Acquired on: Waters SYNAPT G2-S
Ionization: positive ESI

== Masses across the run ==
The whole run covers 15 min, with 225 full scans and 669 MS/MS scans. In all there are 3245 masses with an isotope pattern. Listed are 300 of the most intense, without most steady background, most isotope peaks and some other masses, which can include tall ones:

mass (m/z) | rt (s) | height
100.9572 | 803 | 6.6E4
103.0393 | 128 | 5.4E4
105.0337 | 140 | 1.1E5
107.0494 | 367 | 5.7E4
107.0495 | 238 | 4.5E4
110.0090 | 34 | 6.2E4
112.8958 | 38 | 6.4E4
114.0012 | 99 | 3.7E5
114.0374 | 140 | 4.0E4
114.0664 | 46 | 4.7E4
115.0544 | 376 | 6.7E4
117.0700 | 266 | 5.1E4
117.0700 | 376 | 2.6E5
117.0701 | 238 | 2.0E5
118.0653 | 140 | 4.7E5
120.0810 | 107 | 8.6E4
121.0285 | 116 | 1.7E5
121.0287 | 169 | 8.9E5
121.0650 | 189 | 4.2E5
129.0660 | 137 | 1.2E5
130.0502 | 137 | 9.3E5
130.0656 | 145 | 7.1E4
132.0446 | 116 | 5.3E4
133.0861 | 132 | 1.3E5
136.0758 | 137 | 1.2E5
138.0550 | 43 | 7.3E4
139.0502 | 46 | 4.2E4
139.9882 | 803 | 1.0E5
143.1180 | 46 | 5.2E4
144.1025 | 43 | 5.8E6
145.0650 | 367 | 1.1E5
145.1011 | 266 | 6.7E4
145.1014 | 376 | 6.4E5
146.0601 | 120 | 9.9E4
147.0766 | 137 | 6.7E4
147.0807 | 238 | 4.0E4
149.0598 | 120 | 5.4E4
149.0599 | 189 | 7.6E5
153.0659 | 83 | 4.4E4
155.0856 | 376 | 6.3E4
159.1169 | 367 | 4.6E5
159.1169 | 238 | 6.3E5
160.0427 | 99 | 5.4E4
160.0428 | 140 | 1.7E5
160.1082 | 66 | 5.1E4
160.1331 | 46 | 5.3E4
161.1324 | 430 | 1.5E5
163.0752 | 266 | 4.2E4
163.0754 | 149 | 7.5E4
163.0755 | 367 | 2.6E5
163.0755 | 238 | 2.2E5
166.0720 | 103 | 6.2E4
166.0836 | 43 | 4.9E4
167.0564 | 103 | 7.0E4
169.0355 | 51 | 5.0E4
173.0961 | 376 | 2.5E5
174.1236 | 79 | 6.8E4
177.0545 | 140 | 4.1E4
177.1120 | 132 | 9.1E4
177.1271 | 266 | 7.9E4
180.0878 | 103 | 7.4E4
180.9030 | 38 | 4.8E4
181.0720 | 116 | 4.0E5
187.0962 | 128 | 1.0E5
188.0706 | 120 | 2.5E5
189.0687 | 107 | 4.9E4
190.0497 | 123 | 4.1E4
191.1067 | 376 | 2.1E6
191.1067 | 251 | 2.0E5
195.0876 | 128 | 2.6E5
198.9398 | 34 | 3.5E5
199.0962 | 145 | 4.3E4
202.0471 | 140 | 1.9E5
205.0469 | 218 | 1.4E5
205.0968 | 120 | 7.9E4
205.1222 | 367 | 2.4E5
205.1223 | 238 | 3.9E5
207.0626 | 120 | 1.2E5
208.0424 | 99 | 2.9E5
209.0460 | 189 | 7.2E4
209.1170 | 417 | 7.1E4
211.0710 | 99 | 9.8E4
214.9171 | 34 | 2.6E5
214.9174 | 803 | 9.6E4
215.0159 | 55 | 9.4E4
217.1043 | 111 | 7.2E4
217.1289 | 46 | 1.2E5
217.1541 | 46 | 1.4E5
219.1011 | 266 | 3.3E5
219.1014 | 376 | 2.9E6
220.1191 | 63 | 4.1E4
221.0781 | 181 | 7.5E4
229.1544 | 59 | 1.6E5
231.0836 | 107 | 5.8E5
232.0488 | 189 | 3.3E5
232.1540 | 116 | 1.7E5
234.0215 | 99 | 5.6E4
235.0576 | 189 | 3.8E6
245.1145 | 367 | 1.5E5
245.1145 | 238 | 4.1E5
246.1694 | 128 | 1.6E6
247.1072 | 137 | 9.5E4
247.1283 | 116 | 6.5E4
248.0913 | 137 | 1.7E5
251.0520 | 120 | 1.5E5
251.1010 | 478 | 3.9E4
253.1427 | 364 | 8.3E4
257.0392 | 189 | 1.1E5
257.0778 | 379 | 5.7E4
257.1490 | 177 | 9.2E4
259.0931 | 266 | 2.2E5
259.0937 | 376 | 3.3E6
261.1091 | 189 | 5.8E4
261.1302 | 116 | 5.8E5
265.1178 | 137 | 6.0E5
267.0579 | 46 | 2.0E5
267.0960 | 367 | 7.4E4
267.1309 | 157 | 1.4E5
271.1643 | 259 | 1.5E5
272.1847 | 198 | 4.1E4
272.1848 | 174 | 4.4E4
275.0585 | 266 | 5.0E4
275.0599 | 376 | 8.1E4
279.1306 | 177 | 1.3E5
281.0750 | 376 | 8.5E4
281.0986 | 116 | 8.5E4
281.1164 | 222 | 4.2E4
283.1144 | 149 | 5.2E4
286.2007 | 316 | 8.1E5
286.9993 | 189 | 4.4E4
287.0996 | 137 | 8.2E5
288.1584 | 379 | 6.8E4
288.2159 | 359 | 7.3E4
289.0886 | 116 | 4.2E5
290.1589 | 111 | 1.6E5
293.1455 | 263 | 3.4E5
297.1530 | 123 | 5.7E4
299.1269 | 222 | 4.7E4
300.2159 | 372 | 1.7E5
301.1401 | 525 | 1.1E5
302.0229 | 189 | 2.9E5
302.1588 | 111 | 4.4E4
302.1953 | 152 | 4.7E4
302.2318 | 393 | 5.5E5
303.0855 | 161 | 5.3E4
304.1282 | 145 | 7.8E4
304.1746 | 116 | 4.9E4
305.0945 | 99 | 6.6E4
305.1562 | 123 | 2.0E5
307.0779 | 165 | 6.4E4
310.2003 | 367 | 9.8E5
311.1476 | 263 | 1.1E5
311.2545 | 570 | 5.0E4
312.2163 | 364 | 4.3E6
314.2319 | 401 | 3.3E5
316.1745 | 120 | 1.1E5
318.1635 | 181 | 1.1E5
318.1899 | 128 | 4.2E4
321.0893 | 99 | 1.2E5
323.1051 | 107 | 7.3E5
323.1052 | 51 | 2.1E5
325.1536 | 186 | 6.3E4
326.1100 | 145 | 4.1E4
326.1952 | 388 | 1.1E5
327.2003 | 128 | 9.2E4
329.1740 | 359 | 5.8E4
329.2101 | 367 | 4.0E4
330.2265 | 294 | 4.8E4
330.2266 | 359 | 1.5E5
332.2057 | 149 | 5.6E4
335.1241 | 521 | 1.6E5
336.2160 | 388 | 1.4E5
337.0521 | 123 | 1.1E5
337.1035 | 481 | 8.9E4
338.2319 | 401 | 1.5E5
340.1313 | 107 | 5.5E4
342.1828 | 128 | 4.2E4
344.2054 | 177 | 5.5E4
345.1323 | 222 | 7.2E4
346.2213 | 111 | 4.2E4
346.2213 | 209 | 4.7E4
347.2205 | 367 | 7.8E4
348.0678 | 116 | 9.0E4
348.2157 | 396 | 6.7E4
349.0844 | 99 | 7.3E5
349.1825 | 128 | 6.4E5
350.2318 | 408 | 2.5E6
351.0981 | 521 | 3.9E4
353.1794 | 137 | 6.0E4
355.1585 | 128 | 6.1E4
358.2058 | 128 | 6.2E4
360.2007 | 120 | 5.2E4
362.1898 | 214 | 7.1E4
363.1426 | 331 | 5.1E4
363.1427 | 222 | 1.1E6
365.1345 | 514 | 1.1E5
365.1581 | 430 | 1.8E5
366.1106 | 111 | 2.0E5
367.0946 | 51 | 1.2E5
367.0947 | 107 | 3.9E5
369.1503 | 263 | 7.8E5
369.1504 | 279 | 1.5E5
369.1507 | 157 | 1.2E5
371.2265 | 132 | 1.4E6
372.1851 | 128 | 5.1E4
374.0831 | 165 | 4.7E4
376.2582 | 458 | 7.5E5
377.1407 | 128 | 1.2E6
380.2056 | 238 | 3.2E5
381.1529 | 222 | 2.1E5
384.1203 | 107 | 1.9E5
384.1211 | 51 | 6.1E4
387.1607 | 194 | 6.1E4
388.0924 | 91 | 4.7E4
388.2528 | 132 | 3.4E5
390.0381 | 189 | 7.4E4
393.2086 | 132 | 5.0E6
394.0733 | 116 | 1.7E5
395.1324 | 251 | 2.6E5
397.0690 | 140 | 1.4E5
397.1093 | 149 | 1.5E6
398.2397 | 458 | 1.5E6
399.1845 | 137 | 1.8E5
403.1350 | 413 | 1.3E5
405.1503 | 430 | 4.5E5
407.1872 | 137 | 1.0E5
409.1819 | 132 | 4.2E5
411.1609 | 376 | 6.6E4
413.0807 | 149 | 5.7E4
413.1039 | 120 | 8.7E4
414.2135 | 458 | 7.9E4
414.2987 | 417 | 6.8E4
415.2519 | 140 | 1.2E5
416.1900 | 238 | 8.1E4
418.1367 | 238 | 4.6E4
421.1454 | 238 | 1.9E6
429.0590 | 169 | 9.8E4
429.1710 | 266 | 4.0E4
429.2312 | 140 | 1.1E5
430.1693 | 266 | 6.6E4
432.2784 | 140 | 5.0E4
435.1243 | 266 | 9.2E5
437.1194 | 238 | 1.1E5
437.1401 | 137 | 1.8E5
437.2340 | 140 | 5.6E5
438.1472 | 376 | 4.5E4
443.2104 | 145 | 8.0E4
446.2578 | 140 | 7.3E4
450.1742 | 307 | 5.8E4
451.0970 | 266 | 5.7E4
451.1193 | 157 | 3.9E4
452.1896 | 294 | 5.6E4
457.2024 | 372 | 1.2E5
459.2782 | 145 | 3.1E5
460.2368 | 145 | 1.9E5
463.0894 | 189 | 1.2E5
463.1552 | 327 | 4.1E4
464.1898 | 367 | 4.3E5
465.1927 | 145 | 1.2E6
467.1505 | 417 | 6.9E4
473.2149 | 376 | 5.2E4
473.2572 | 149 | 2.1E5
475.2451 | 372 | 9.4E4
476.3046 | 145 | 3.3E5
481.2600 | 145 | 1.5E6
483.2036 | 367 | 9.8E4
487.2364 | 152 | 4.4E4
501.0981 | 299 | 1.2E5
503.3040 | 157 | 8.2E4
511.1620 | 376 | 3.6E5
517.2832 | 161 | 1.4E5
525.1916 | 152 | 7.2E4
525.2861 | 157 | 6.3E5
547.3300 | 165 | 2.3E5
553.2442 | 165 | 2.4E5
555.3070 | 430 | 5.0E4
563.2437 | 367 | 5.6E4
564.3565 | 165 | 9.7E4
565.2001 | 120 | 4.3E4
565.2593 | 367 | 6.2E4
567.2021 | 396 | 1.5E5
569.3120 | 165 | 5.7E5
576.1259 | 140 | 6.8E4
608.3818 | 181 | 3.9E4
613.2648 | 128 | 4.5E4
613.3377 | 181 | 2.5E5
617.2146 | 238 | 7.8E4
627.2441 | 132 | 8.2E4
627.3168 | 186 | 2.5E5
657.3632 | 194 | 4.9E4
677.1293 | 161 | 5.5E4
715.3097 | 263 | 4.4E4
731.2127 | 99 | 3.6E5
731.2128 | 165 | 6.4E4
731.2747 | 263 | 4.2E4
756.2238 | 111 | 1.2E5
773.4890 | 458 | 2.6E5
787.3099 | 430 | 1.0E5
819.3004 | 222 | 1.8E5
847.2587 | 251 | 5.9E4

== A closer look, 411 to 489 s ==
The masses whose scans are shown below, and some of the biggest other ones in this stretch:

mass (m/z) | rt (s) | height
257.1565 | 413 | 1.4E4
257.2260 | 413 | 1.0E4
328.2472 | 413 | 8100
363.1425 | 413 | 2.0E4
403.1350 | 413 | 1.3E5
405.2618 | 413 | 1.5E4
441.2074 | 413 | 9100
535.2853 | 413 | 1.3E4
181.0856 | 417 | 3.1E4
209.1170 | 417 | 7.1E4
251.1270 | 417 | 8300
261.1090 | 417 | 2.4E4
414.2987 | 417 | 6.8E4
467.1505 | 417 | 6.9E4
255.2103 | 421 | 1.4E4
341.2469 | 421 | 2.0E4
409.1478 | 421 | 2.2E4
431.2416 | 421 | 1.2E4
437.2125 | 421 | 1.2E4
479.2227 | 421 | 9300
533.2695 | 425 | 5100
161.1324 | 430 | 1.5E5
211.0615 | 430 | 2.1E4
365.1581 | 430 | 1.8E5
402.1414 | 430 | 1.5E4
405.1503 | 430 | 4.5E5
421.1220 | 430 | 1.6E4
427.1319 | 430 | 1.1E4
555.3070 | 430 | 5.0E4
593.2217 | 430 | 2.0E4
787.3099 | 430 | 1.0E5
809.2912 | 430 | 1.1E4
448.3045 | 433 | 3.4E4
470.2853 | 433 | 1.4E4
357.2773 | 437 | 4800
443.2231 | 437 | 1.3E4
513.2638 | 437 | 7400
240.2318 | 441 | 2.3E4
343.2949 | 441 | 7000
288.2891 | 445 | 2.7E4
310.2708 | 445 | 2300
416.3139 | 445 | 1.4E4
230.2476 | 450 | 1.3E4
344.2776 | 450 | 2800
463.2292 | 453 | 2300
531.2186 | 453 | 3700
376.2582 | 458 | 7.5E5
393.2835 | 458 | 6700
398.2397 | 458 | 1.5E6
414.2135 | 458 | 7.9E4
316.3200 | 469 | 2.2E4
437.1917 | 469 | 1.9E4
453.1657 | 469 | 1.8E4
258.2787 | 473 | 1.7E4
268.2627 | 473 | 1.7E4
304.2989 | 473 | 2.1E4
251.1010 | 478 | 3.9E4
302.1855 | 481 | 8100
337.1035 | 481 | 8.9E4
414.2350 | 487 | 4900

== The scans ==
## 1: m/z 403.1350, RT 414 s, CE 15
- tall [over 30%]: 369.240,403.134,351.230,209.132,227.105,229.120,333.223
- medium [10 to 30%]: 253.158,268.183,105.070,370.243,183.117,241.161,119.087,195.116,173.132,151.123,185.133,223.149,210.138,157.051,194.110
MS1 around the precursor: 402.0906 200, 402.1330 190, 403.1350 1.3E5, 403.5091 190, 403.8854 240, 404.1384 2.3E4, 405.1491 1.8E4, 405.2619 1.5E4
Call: Losses from the precursor: C6H8O6 to 227.105. Low-mass fragments fit 151.123 C9H15N2+, 119.087 C9H11+. No confident formula. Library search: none.

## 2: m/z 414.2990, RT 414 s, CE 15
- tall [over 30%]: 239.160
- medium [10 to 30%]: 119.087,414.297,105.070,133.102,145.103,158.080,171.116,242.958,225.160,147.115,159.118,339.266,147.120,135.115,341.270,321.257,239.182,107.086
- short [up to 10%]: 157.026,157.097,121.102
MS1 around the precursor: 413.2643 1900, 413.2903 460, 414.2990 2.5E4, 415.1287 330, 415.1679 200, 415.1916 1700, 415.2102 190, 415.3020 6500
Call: Losses from the precursor: C2H5NO2 to 339.266. Ion formula C26H40NO3+; adduct and structure open. This scan alone may not settle the call.

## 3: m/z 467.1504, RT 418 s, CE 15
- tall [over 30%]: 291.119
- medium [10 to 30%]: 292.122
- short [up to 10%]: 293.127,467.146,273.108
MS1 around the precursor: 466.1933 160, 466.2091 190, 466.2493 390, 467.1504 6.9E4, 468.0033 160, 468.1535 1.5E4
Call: Losses from the precursor: C6H8O6 to 291.119. Ion formula probably C20H28NaO11+. Confidence 0.63.

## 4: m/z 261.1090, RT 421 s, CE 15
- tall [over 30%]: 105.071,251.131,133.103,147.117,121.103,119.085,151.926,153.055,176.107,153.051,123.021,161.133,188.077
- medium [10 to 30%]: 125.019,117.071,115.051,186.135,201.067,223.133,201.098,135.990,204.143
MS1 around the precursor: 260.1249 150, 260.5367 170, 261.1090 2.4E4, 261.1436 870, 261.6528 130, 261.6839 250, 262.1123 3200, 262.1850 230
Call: Losses from the precursor: C6H10O4 to 115.051. Ion formula probably C13H18NaO4+. The call may need more than this one scan. Some main peaks are unassigned, so the spectrum may be mixed.

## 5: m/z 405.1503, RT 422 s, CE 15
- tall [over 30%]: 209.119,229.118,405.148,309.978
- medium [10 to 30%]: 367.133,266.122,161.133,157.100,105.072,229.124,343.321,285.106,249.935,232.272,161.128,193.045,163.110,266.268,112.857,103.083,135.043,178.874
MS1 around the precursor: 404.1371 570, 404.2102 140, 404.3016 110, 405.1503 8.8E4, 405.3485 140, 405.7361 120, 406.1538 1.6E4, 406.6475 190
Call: Losses from the precursor: C6H8O6 to 229.118. Ion formula C19H26NaO8+; adduct and structure open. This scan alone may not settle the call.

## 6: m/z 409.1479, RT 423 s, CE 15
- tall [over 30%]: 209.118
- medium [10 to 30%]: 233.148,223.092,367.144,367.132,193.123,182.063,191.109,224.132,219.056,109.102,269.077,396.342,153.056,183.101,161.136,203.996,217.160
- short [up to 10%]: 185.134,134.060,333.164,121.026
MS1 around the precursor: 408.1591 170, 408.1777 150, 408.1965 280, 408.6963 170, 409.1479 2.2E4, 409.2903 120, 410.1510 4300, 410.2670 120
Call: Ion formula probably C20H25O9+. This ion alone may not settle the call.

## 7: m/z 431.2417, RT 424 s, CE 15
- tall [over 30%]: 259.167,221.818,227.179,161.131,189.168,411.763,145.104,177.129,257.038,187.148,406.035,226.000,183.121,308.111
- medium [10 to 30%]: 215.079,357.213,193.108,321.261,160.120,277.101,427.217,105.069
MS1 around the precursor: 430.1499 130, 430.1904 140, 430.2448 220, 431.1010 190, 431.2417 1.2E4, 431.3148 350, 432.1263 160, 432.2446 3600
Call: Ion formula probably C25H35O6+. This scan alone may not settle the call. Some main peaks are unassigned, so the spectrum may be mixed.

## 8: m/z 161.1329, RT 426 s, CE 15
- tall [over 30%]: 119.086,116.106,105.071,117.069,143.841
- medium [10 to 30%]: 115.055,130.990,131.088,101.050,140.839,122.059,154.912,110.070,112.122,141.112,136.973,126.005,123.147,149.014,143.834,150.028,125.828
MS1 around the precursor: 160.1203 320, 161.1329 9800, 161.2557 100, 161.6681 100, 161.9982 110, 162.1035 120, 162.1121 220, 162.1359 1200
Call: Comes out with scan 5, which has this ion among its fragments, so it may be a piece formed before the scan. Going by this scan only: Losses from the precursor: C3H6 to 119.086, C4H8 to 105.071. Ion formula probably C12H17+. Some main peaks are unassigned, so the spectrum may be mixed.

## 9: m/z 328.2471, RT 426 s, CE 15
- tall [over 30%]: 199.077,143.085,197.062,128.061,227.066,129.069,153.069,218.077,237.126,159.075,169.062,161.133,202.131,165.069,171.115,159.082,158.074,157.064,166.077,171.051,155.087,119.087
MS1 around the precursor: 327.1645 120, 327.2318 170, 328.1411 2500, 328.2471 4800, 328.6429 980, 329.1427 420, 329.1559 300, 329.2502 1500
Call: Ion formula probably C18H34NO4+. This scan alone may not settle the call. Some main peaks are unassigned, so the spectrum may be mixed. The spectrum may be mixed.

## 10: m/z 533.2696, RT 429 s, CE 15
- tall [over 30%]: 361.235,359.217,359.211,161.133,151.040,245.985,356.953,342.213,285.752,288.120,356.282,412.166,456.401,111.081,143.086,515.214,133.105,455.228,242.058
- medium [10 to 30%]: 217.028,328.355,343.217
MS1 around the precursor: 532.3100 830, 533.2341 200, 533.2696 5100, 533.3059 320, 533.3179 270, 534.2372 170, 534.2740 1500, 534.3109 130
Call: Likely formula C27H42O9 ([M+Na]+, ion C27H42NaO9+). Confidence 0.83. Class: Steroids and steroid derivatives. This scan alone may not settle the call.
Structure candidates for C27H42O9 [M+Na]+, most likely first:
  17alpha-hydroxypregnanolone glucuronide, CC(=O)C1(O)CCC2C3CCC4CC(OC5OC(C(=O)O)C(O)C(O)C5O)CCC4(C)C3CCC21C, p=0.06
  CC12CCC(O)CC1CCC1C2CCC2(C)C(C(=O)COC3OC(C(=O)O)C(O)C(O)C3O)CCC12, p=0.05
  not listed, p=0.89

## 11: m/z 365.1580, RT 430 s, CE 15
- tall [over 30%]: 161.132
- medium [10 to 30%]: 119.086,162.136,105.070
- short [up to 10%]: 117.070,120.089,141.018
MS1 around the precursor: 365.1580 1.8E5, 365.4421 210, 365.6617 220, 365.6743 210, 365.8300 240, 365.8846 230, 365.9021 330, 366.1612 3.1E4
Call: Peaks explained: 161.132 C12H17+, 119.086 C9H11+, 117.070 C9H9+, 105.070 C8H9+. Likely formula C19H24O7 ([M+H]+, ion C19H25O7+). Confidence 0.78.
Structure candidates, most likely first:
  CC(C)Cc1ccc(C(C)C(=O)OCC(O)C2OC(=O)C(O)=C2O)cc1 as [M+H]+, p=0.25
  CC(C)Cc1ccc(C(C)C(=O)OC2OC(C(=O)O)C(O)C(O)C2O)cc1 as [M+H-H2O]+, p=0.18
  CC(C)Cc1ccc(C(C)C(=O)OC2C(=O)C(=O)OC2C(O)CO)cc1 as [M+H]+, p=0.07
  not listed, p=0.50

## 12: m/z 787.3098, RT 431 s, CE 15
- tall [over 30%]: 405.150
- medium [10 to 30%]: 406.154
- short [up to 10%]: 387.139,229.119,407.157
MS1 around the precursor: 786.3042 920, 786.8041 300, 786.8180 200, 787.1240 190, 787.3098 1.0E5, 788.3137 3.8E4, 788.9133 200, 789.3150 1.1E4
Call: Elutes with scan 5, and together they fit one molecule, C19H26O8, as [M+Na]+ there and [2M+Na]+ here. That would make the ion C38H52NaO16+.

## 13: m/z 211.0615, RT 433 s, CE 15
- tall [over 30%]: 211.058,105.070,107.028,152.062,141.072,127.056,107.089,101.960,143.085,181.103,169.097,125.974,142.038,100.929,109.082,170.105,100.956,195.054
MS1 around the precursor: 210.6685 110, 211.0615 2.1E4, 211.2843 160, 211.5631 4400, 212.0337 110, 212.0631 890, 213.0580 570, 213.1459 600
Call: Likely multiply charged ion. This ion alone may not settle the call. Confidence 0.90.

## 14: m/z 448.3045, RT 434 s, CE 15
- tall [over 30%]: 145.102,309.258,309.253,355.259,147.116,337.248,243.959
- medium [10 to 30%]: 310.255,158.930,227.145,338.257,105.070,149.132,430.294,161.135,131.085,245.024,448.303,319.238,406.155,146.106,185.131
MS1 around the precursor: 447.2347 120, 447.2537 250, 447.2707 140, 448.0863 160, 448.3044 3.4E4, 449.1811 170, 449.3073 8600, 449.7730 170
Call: Losses from the precursor: H2O to 430.294. Fragment formulas: 309.258 C23H33+, 147.116 C11H15+, 145.102 C11H13+. Ion formula probably C26H42NO5+.

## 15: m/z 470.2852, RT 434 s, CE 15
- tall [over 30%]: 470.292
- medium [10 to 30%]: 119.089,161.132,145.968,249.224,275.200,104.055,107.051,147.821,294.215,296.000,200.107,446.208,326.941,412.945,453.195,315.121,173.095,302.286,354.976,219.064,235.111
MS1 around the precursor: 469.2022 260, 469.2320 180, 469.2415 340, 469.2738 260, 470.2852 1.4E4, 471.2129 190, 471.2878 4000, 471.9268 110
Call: Ion formula probably C26H41NNaO5+. This scan alone may not settle the call.

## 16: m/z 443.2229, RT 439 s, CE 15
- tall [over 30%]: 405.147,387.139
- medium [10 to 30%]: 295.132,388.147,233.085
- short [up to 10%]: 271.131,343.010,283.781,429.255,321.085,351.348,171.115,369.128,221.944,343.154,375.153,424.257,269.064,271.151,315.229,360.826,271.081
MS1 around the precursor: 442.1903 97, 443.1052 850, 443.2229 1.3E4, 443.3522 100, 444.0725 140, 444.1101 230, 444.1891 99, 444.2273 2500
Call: Ion formula probably C20H36NaO9+. This scan alone may not settle the call. Some main peaks are unassigned, so the spectrum may be mixed.

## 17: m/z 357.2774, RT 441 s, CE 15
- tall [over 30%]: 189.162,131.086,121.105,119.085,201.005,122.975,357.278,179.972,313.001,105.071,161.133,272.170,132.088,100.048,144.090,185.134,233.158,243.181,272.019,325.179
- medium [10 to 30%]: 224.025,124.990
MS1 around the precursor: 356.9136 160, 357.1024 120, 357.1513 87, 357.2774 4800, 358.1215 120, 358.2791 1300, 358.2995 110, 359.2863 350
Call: Ion formula C24H37O2+; adduct and structure open. This scan alone may not settle the call. Some main peaks are unassigned, so the spectrum may be mixed.

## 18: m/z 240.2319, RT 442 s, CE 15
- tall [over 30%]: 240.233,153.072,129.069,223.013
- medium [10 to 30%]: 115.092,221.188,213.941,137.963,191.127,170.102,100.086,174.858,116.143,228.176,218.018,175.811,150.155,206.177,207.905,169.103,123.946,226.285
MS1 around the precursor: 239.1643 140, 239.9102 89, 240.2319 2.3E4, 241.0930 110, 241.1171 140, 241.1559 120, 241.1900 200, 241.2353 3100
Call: Ion formula C15H30NO+; adduct and structure open. This scan alone may not settle the call. Some main peaks are unassigned, so the spectrum may be mixed.

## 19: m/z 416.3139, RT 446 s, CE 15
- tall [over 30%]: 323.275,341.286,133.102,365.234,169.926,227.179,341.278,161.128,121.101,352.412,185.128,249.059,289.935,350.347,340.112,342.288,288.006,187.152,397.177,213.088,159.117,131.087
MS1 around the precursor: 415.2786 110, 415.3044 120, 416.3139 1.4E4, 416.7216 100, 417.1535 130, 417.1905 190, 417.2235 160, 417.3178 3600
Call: Ion formula C26H42NO3+; adduct and structure open. This scan alone may not settle the call. Some main peaks are unassigned, so the spectrum may be mixed.

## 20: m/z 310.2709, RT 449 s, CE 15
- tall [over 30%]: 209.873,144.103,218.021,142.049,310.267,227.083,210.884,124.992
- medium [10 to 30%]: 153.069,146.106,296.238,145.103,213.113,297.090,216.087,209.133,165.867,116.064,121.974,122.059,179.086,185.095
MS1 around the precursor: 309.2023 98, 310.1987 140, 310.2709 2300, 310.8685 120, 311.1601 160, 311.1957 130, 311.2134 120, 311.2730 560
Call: Ion formula probably C17H37NNaO2+. This ion alone may not settle the call. Some main peaks are unassigned, so the spectrum may be mixed.

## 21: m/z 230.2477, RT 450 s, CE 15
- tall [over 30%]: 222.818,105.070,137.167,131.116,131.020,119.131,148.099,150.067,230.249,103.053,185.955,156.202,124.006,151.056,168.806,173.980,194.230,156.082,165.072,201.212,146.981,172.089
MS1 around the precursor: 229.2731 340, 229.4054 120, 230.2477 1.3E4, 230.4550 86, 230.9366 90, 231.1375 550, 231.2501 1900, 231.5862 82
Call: Ion formula probably C14H32NO+. Some main peaks are unassigned, so the spectrum may be mixed.

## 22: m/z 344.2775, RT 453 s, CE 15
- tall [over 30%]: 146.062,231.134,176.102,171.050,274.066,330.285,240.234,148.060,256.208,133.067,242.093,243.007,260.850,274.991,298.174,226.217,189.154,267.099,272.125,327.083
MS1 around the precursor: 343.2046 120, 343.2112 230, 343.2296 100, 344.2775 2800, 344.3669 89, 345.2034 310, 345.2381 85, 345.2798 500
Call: Ion formula probably C19H38NO4+. This scan alone may not settle the call. Some main peaks are unassigned, so the spectrum may be mixed.

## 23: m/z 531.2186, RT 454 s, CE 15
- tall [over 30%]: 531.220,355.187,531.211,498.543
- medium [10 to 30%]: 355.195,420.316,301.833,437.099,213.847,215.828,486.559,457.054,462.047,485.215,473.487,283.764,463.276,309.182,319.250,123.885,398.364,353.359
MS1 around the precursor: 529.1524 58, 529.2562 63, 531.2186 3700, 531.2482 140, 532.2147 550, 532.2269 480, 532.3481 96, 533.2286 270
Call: Losses from the precursor: CH2O2 to 485.215, C6H8O6 to 355.187. Ion formula probably C26H36NaO10+. This scan alone may not settle the call. Some main peaks are unassigned, so the spectrum may be mixed.

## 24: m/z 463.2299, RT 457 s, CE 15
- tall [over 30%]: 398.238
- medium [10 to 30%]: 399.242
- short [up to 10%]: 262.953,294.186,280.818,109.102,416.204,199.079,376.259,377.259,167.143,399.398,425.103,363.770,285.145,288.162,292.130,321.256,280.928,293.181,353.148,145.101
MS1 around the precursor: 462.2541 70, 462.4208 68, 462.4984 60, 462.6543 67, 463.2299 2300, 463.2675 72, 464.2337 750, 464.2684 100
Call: Ion formula probably C25H35O8+. This scan alone may not settle the call. Some main peaks are unassigned, so the spectrum may be mixed.

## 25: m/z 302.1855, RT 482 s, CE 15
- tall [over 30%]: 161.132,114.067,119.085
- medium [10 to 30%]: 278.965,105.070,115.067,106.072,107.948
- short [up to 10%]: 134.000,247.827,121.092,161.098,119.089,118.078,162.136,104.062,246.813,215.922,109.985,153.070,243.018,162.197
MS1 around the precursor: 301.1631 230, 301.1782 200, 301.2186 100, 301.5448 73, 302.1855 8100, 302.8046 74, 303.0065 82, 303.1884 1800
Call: Fragment formulas: 161.132 C12H17+, 119.085 C9H11+, 114.067 C4H8N3O+, 105.070 C8H9+. Likely formula C17H23N3O2 ([M+H]+, ion C17H24N3O2+). Confidence 0.93. Class: Prenol lipids.
Structure candidates for C17H23N3O2 [M+H]+, most likely first:
  CC(C)Cc1ccc(C(C)C(=O)NC2=NC(=O)CN2C)cc1, p=0.26
  CC(C)Cc1ccc(C(C)C(=O)N(C)Cc2ncon2)cc1, p=0.05
  not listed, p=0.69

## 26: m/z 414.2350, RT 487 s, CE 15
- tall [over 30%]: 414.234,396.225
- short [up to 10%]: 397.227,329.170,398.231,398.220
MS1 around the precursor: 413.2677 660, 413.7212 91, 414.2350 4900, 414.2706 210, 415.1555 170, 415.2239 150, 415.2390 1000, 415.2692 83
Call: Ion C24H30F2N3O+; neutral C24H29F2N3O, RDBE 11; structure open.

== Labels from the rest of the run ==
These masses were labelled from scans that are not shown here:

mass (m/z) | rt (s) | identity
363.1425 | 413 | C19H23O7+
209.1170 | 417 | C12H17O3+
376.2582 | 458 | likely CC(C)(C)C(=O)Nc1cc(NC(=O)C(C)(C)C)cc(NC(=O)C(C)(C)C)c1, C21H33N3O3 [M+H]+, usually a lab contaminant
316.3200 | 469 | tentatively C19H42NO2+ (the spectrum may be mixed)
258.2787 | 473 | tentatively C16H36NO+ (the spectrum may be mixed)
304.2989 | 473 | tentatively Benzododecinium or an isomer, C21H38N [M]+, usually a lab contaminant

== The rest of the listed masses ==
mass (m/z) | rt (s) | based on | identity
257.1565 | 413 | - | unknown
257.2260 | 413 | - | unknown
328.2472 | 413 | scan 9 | tentatively C18H34NO4+ (the spectrum may be mixed)
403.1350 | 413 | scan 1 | unknown
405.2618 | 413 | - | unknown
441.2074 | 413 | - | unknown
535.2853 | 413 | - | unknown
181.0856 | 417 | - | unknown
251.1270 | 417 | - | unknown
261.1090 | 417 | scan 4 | tentatively C13H18NaO4+ (the spectrum may be mixed)
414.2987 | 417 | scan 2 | probably C26H40NO3+
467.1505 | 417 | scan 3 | tentatively C20H28NaO11+
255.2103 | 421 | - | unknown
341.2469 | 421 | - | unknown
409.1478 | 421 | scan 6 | tentatively C20H25O9+
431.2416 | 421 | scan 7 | tentatively C25H35O6+ (the spectrum may be mixed)
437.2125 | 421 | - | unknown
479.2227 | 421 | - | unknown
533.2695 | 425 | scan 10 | probably C27H42O9 [M+Na]+
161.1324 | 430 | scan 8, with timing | C12H17+, probably an in-source fragment of the molecule that gives 365.1581 (C19H24O7)
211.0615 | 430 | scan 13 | probably a multiply charged ion
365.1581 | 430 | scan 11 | probably C19H24O7 [M+H]+
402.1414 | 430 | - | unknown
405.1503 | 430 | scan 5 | probably C19H26NaO8+, which with 421.1220, 427.1319 and 787.3099 fits [M+Na]+ of C19H26O8
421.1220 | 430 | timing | probably [M+K]+ of the molecule that gives 405.1503 (C19H26O8)
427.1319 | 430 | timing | probably [M+2Na-H]+ of the molecule that gives 405.1503 (C19H26O8)
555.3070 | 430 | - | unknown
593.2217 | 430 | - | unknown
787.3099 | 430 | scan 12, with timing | probably [2M+Na]+ of the molecule that gives 405.1503 (C19H26O8)
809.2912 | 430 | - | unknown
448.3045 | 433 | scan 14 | tentatively C26H42NO5+
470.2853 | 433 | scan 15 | tentatively C26H41NNaO5+
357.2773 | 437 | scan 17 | probably C24H37O2+ (the spectrum may be mixed)
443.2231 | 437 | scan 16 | tentatively C20H36NaO9+ (the spectrum may be mixed)
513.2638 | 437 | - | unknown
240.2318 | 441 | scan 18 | probably C15H30NO+ (the spectrum may be mixed)
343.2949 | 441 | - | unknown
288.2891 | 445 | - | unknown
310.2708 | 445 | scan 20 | tentatively C17H37NNaO2+ (the spectrum may be mixed)
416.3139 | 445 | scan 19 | probably C26H42NO3+ (the spectrum may be mixed)
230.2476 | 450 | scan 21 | tentatively C14H32NO+ (the spectrum may be mixed)
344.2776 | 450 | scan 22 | tentatively C19H38NO4+ (the spectrum may be mixed)
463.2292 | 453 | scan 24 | tentatively C25H35O8+ (the spectrum may be mixed)
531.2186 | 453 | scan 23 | tentatively C26H36NaO10+ (the spectrum may be mixed)
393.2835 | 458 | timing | probably [M+NH4]+ of the molecule that gives 376.2582 (C21H33N3O3), usually a lab contaminant
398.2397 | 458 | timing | probably [M+Na]+ of the molecule that gives 376.2582 (C21H33N3O3), usually a lab contaminant
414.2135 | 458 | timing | probably [M+K]+ of the molecule that gives 376.2582 (C21H33N3O3), usually a lab contaminant
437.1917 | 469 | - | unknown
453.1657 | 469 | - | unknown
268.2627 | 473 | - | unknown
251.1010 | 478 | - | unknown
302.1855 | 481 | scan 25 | probably C17H23N3O2 [M+H]+
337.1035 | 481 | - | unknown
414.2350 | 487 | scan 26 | C24H30F2N3O+

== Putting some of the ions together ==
- At 430 s, 2 masses probably come from one molecule, C19H24O7: 365.1581 [M+H]+ and 161.1324 fragment.
- At 430 s, 4 masses probably come from one molecule, C19H26O8: 405.1503 [M+Na]+, 421.1220 [M+K]+, 427.1319 [M+2Na-H]+ and 787.3099 [2M+Na]+.
- At 458 s, 4 masses probably come from one molecule, likely CC(C)(C)C(=O)Nc1cc(NC(=O)C(C)(C)C)cc(NC(=O)C(C)(C)C)c1 (C21H33N3O3), usually a lab contaminant: 376.2582 [M+H]+, 398.2397 [M+Na]+, 393.2835 [M+NH4]+ and 414.2135 [M+K]+.